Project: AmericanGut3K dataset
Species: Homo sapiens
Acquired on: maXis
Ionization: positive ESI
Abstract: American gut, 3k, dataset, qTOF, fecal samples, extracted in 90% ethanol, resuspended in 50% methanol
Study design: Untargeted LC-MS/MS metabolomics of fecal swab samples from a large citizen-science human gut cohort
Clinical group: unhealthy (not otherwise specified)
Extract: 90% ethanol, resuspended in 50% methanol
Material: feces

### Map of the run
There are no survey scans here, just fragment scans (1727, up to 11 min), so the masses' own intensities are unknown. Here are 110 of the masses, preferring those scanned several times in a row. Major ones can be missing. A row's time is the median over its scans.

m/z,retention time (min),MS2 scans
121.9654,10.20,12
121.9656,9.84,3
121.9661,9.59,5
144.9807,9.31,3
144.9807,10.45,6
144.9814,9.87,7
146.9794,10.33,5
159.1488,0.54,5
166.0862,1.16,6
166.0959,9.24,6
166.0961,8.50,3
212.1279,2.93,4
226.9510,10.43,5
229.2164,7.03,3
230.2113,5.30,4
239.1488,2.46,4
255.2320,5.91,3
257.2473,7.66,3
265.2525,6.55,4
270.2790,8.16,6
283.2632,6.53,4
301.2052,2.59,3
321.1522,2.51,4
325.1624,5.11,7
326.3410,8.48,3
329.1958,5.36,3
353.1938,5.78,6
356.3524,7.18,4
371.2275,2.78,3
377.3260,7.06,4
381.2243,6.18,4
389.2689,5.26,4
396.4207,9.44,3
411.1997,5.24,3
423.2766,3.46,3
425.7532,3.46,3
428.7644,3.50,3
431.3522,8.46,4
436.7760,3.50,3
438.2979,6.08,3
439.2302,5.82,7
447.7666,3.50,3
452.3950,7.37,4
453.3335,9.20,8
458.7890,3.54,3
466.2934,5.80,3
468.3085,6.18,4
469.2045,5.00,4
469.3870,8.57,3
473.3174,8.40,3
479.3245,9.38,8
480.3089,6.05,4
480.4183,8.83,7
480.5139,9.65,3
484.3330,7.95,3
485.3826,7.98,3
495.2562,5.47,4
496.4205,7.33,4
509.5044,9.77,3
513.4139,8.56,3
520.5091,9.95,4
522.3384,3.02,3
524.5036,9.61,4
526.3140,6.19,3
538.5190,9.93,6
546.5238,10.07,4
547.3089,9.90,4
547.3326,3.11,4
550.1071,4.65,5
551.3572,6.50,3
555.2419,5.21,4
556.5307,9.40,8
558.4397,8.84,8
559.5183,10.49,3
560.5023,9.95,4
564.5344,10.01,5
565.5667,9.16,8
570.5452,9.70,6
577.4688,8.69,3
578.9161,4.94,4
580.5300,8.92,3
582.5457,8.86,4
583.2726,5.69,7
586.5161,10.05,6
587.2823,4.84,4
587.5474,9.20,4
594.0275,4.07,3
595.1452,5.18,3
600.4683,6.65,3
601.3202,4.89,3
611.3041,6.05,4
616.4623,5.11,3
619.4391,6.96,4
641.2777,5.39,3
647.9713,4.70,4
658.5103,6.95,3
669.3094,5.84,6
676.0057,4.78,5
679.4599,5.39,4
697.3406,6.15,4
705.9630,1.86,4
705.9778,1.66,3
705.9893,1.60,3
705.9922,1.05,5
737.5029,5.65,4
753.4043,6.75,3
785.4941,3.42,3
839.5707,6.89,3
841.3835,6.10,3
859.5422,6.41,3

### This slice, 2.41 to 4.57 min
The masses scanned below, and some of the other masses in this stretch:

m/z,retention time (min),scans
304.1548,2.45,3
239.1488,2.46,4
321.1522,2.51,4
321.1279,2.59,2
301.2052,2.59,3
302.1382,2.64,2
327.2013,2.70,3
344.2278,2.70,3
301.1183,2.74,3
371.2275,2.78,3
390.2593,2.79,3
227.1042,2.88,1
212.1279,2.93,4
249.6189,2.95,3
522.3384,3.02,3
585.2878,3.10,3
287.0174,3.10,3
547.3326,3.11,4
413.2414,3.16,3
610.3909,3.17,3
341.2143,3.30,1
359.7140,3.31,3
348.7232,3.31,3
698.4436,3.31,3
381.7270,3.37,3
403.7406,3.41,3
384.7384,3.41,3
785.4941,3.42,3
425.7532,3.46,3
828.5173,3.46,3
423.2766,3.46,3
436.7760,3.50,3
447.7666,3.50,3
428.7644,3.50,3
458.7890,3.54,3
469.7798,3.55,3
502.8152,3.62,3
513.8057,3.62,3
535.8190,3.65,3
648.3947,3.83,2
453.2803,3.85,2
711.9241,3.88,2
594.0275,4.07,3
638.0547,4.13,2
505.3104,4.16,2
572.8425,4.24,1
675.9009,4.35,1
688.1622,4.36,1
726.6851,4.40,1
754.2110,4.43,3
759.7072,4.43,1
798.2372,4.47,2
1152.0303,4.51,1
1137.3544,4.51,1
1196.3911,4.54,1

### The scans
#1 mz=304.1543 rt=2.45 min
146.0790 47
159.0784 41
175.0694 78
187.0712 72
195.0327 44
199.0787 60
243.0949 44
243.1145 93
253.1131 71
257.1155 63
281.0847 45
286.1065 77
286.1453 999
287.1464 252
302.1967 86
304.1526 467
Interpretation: Ion formula C17H22NO4+; adduct and structure open.

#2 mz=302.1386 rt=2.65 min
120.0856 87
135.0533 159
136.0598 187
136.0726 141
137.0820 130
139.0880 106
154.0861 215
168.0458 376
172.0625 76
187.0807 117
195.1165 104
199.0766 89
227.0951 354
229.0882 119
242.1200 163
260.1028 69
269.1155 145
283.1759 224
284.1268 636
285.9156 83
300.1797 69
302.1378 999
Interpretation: [M+H]+ of C17H19NO4; probably Oxymorphone, CN1CCC23c4c5ccc(O)c4OC2C(=O)CCC3(O)C1C5 or a near isomer.

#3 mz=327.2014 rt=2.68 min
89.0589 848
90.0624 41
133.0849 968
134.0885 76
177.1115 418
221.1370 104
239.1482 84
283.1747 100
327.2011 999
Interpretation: Ion formula C14H31O8+; adduct and structure open.
Peaks: m/z 89.0589 C4H9O2+; m/z 239.1482 C10H23O6+ (loss of C4H8O2); m/z 283.1747 C12H27O7+ (loss of C2H4O); m/z 327.2011 C14H31O8+ (precursor)

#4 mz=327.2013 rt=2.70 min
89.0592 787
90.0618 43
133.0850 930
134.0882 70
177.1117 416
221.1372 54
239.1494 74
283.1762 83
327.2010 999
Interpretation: Ion formula C14H31O8+; adduct and structure open.
Peaks: m/z 89.0592 C4H9O2+; m/z 239.1494 C10H23O6+ (loss of C4H8O2); m/z 283.1762 C12H27O7+ (loss of C2H4O); m/z 327.2010 C14H31O8+ (precursor)

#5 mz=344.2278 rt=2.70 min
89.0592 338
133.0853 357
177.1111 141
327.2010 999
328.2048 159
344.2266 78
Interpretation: [M+NH4]+ of C14H30O8: heptaethylene glycol, OCCOCCOCCOCCOCCOCCOCCO.
Structure candidates for C14H30O8 [M+NH4]+, most likely first: heptaethylene glycol, OCCOCCOCCOCCOCCOCCOCCO (0.97); not listed (0.03)
Peaks: m/z 89.0592 C4H9O2+; m/z 327.2010 C14H31O8+ (loss of NH3); m/z 344.2266 C14H34NO8+ (precursor)

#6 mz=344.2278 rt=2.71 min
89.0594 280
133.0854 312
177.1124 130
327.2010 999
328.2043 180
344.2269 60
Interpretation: [M+NH4]+ of C14H30O8: heptaethylene glycol, OCCOCCOCCOCCOCCOCCOCCO. Class: Organooxygen compounds.
Structure candidates for C14H30O8 [M+NH4]+, most likely first: heptaethylene glycol, OCCOCCOCCOCCOCCOCCOCCO (0.97); not listed (0.03)
Peaks: m/z 89.0594 C4H9O2+; m/z 327.2010 C14H31O8+ (loss of NH3); m/z 344.2269 C14H34NO8+ (precursor)

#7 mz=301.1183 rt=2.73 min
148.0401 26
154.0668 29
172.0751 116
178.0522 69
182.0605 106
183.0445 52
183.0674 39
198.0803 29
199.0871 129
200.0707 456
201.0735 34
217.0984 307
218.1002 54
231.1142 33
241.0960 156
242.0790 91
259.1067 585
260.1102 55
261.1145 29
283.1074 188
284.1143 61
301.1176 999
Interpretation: Ion C16H17N2O4+, likely [M+H]+ of C16H16N2O4; structure open.
Structure candidates for C16H16N2O4 [M+H]+, most likely first: CC(=O)Nc1ccc(O)c(-c2cc(NC(C)=O)ccc2O)c1 (0.50); CC(=O)Nc1cc(-c2ccc(O)c(NC(C)=O)c2)ccc1O (0.10); CC(=O)c1ccc(O)c(-c2cc(C(C)=O)c(N)c(N)c2O)c1 (0.04); not listed (0.36)
Peaks: m/z 172.0751 C11H10NO+ (loss of C5H7NO3); m/z 182.0605 C12H8NO+ (loss of C4H9NO3); m/z 183.0445 C12H7O2+ (loss of C4H10N2O2); m/z 199.0871 C12H11N2O+ (loss of C4H6O3); m/z 200.0707 C12H10NO2+ (loss of C4H7NO2); m/z 241.0960 C14H13N2O2+ (loss of C2H4O2); m/z 259.1067 C14H15N2O3+ (loss of C2H2O); m/z 283.1074 C16H15N2O3+ (loss of H2O); m/z 284.1143 C16H16N2O3+•; m/z 301.1176 C16H17N2O4+ (precursor)

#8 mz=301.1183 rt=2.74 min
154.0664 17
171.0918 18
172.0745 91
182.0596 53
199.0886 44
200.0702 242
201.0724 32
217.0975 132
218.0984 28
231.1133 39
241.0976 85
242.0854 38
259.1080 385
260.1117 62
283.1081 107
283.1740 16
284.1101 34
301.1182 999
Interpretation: Ion formula C16H17N2O4+; adduct and structure open.
Peaks: m/z 171.0918 C11H11N2+ (loss of C5H6O4); m/z 172.0745 C11H10NO+ (loss of C5H7NO3); m/z 182.0596 C12H8NO+ (loss of C4H9NO3); m/z 200.0702 C12H10NO2+ (loss of C4H7NO2); m/z 217.0975 C12H13N2O2+ (loss of C4H4O2); m/z 231.1133 C13H15N2O2+ (loss of C3H2O2); m/z 241.0976 C14H13N2O2+ (loss of C2H4O2); m/z 259.1080 C14H15N2O3+ (loss of C2H2O); m/z 283.1081 C16H15N2O3+ (loss of H2O); m/z 301.1182 C16H17N2O4+ (precursor)

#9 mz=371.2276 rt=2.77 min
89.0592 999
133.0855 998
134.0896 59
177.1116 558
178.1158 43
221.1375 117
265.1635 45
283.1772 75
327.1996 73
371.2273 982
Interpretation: Ion formula C16H35O9+; adduct and structure open.
Peaks: m/z 89.0592 C4H9O2+; m/z 265.1635 C12H25O6+ (loss of C4H10O3); m/z 327.1996 C14H31O8+ (loss of C2H4O); m/z 371.2273 C16H35O9+ (precursor)

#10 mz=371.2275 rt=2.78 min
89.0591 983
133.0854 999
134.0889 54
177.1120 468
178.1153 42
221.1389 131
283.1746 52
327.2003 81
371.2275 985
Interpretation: Ion formula C16H35O9+; adduct and structure open.
Peaks: m/z 89.0591 C4H9O2+; m/z 283.1746 C12H27O7+ (loss of C4H8O2); m/z 327.2003 C14H31O8+ (loss of C2H4O); m/z 371.2275 C16H35O9+ (precursor)

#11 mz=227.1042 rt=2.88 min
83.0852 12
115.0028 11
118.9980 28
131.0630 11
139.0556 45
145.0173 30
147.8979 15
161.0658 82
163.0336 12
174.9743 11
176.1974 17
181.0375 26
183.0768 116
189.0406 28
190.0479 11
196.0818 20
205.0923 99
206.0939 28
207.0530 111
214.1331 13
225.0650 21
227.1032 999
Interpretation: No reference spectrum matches. Formula: undetermined. Small ions: 115.0028 C4H3O4+, 83.0852 C6H11+.

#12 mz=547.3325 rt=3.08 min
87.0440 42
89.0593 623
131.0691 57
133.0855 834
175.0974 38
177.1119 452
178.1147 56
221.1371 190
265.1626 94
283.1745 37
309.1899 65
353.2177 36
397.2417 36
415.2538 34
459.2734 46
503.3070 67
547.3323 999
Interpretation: Ion formula C24H51O13+; adduct and structure open.
Peaks: m/z 87.0440 C4H7O2+; m/z 89.0593 C4H9O2+; m/z 131.0691 C6H11O3+; m/z 265.1626 C12H25O6+; m/z 283.1745 C12H27O7+; m/z 309.1899 C14H29O7+; m/z 353.2177 C16H33O8+ (loss of C8H18O5); m/z 397.2417 C18H37O9+ (loss of C6H14O4); m/z 415.2538 C18H39O10+ (loss of C6H12O3); m/z 503.3070 C22H47O12+ (loss of C2H4O); m/z 547.3323 C24H51O13+ (precursor)

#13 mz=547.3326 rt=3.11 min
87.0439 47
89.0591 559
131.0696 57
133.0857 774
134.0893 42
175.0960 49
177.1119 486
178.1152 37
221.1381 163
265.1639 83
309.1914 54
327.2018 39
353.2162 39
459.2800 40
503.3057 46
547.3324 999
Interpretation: Ion formula C24H51O13+; adduct and structure open.
Peaks: m/z 87.0439 C4H7O2+; m/z 89.0591 C4H9O2+; m/z 131.0696 C6H11O3+; m/z 175.0960 C8H15O4+; m/z 265.1639 C12H25O6+; m/z 309.1914 C14H29O7+; m/z 327.2018 C14H31O8+; m/z 353.2162 C16H33O8+ (loss of C8H18O5); m/z 459.2800 C20H43O11+ (loss of C4H8O2); m/z 503.3057 C22H47O12+ (loss of C2H4O); m/z 547.3324 C24H51O13+ (precursor)

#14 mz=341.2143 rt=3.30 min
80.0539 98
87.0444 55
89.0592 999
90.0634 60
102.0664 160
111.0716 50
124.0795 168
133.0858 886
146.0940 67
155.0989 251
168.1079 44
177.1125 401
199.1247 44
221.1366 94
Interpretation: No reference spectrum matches. Formula: undetermined. Small ions: 89.0592 C4H9O2+, 87.0444 C4H7O2+. Often a marker: 89.0592 (polyethylene glycol unit); isomers are possible.

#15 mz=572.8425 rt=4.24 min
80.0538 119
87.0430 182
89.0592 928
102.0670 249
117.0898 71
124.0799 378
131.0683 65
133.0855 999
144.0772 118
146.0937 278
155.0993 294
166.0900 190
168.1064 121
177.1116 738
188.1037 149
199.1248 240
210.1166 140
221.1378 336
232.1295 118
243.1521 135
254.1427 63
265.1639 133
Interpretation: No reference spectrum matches. Formula: undetermined. Small ions: 89.0592 C4H9O2+, 87.0430 C4H7O2+. Often a marker: 89.0592 (polyethylene glycol unit); isomers are possible.

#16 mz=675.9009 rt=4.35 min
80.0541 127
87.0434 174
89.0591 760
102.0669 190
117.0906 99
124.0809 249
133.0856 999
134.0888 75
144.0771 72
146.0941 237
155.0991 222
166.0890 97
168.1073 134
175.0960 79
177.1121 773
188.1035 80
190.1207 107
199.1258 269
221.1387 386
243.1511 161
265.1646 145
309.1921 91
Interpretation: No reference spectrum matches. Formula: undetermined. Small ions: 89.0591 C4H9O2+, 87.0434 C4H7O2+. Often a marker: 89.0591 (polyethylene glycol unit); isomers are possible.

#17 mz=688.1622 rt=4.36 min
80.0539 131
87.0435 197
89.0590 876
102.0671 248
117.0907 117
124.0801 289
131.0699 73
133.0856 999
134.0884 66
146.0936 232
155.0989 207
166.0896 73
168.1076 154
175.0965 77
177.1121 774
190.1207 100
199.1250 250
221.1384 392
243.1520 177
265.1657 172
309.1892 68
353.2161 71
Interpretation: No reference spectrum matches. Formula: undetermined. Small ions: 89.0590 C4H9O2+, 87.0435 C4H7O2+. Often a marker: 89.0590 (polyethylene glycol unit); isomers are possible.

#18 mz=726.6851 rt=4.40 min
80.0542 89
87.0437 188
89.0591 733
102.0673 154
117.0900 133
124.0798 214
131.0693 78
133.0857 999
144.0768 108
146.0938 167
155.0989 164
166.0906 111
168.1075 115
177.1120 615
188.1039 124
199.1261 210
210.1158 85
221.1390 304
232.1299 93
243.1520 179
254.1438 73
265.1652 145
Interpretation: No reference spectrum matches. Formula: undetermined. Small ions: 89.0591 C4H9O2+, 87.0437 C4H7O2+. Often a marker: 89.0591 (polyethylene glycol unit); isomers are possible.

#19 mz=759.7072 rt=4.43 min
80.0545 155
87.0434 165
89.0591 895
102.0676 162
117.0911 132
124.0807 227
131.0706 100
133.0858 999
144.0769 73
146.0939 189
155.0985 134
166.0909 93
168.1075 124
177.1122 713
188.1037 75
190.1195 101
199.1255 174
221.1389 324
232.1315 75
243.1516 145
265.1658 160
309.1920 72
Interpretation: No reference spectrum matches. Formula: undetermined. Small ions: 131.0706 C6H11O3+, 117.0911 C6H13O2+, 89.0591 C4H9O2+, 87.0434 C4H7O2+. Often a marker: 89.0591 (polyethylene glycol unit); isomers are possible.

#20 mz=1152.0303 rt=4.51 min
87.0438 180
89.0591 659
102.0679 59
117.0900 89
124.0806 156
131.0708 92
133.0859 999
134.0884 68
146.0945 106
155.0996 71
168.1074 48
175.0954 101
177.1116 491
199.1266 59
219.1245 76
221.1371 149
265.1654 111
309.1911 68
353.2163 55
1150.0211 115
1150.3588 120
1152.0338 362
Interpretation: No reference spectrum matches. Formula: undetermined. Small ions: 131.0708 C6H11O3+, 89.0591 C4H9O2+, 87.0438 C4H7O2+. Often a marker: 89.0591 (polyethylene glycol unit); isomers are possible.

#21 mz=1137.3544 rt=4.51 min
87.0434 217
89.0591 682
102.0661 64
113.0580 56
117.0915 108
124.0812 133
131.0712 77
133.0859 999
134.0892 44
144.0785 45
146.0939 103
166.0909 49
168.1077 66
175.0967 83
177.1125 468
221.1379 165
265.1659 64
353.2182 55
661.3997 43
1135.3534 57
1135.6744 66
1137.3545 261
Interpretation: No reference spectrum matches. Formula: undetermined. Small ions: 117.0915 C6H13O2+, 89.0591 C4H9O2+, 87.0434 C4H7O2+. Often a marker: 89.0591 (polyethylene glycol unit); isomers are possible.

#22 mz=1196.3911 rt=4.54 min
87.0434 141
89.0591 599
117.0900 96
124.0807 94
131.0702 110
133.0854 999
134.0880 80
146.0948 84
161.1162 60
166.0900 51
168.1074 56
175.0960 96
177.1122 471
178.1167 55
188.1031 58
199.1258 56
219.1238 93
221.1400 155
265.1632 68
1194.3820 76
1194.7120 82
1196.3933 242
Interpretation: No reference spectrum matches. Formula: undetermined. Small ions: 89.0591 C4H9O2+, 87.0434 C4H7O2+. Often a marker: 89.0591 (polyethylene glycol unit); isomers are possible.

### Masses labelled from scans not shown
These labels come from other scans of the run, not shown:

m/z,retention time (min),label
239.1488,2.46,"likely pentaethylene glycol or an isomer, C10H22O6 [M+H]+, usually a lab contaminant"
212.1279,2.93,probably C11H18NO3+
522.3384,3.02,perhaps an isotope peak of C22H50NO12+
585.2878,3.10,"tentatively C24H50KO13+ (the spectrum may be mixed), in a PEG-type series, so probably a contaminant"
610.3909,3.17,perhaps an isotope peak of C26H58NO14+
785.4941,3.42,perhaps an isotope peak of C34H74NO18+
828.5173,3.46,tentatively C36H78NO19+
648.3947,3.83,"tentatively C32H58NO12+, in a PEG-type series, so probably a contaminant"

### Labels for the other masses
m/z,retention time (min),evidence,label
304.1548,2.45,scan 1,probably C17H22NO4+
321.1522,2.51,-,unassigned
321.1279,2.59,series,"probably an ethoxylated polymer, one of a series 44.026 Da apart in neutral mass"
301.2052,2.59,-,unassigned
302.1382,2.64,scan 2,"likely Oxymorphone or an isomer, C17H19NO4 [M+H]+"
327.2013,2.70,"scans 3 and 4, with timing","probably [M+H]+ of the molecule that gives 344.2278 (heptaethylene glycol), usually a lab contaminant"
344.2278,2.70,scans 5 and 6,"heptaethylene glycol, C14H30O8 [M+NH4]+, usually a lab contaminant"
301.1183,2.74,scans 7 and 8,probably C16H16N2O4 [M+H]+
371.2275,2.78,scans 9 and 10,C16H35O9+
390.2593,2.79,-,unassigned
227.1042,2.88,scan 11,unassigned
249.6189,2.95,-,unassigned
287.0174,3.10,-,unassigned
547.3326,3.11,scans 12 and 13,C24H51O13+
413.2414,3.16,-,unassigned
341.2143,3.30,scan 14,unassigned
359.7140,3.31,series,"probably an ethoxylated polymer, one of a series 44.026 Da apart in neutral mass"
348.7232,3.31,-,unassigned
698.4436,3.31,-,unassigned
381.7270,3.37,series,"probably an ethoxylated polymer, one of a series 44.026 Da apart in neutral mass"
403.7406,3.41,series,"probably an ethoxylated polymer, one of a series 44.026 Da apart in neutral mass"
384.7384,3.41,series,"probably an ethoxylated polymer, one of a series 44.026 Da apart in neutral mass"
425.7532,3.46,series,"probably an ethoxylated polymer, one of a series 44.026 Da apart in neutral mass"
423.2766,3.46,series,"probably an ethoxylated polymer, one of a series 44.026 Da apart in neutral mass"
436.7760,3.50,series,"probably an ethoxylated polymer, one of a series 44.026 Da apart in neutral mass"
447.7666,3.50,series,"probably an ethoxylated polymer, one of a series 44.026 Da apart in neutral mass"
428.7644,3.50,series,"probably an ethoxylated polymer, one of a series 44.026 Da apart in neutral mass"
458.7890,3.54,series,"probably an ethoxylated polymer, one of a series 44.026 Da apart in neutral mass"
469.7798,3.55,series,"probably an ethoxylated polymer, one of a series 44.026 Da apart in neutral mass"
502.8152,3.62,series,"probably an ethoxylated polymer, one of a series 44.026 Da apart in neutral mass"
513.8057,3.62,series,"probably an ethoxylated polymer, one of a series 44.026 Da apart in neutral mass"
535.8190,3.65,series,"probably an ethoxylated polymer, one of a series 44.026 Da apart in neutral mass"
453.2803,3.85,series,"probably an ethoxylated polymer, one of a series 44.026 Da apart in neutral mass"
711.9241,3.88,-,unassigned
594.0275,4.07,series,"probably an ethoxylated polymer, one of a series 44.026 Da apart in neutral mass"
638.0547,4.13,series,"probably an ethoxylated polymer, one of a series 44.026 Da apart in neutral mass"
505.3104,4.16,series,"probably an ethoxylated polymer, one of a series 44.026 Da apart in neutral mass"
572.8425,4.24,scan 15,unassigned
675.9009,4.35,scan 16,unassigned
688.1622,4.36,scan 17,unassigned
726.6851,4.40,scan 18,unassigned
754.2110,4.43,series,"probably an ethoxylated polymer, one of a series 44.026 Da apart in neutral mass"
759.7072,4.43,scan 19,unassigned
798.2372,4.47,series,"probably an ethoxylated polymer, one of a series 44.026 Da apart in neutral mass"
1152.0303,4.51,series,"probably an ethoxylated polymer, one of a series 44.026 Da apart in neutral mass"
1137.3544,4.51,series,"probably an ethoxylated polymer, one of a series 44.026 Da apart in neutral mass"
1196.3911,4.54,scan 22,unassigned

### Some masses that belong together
- At 2.70 min, 2 masses probably come from one molecule, heptaethylene glycol (C14H30O8), usually a lab contaminant: 344.2278 [M+NH4]+ and 327.2013 [M+H]+.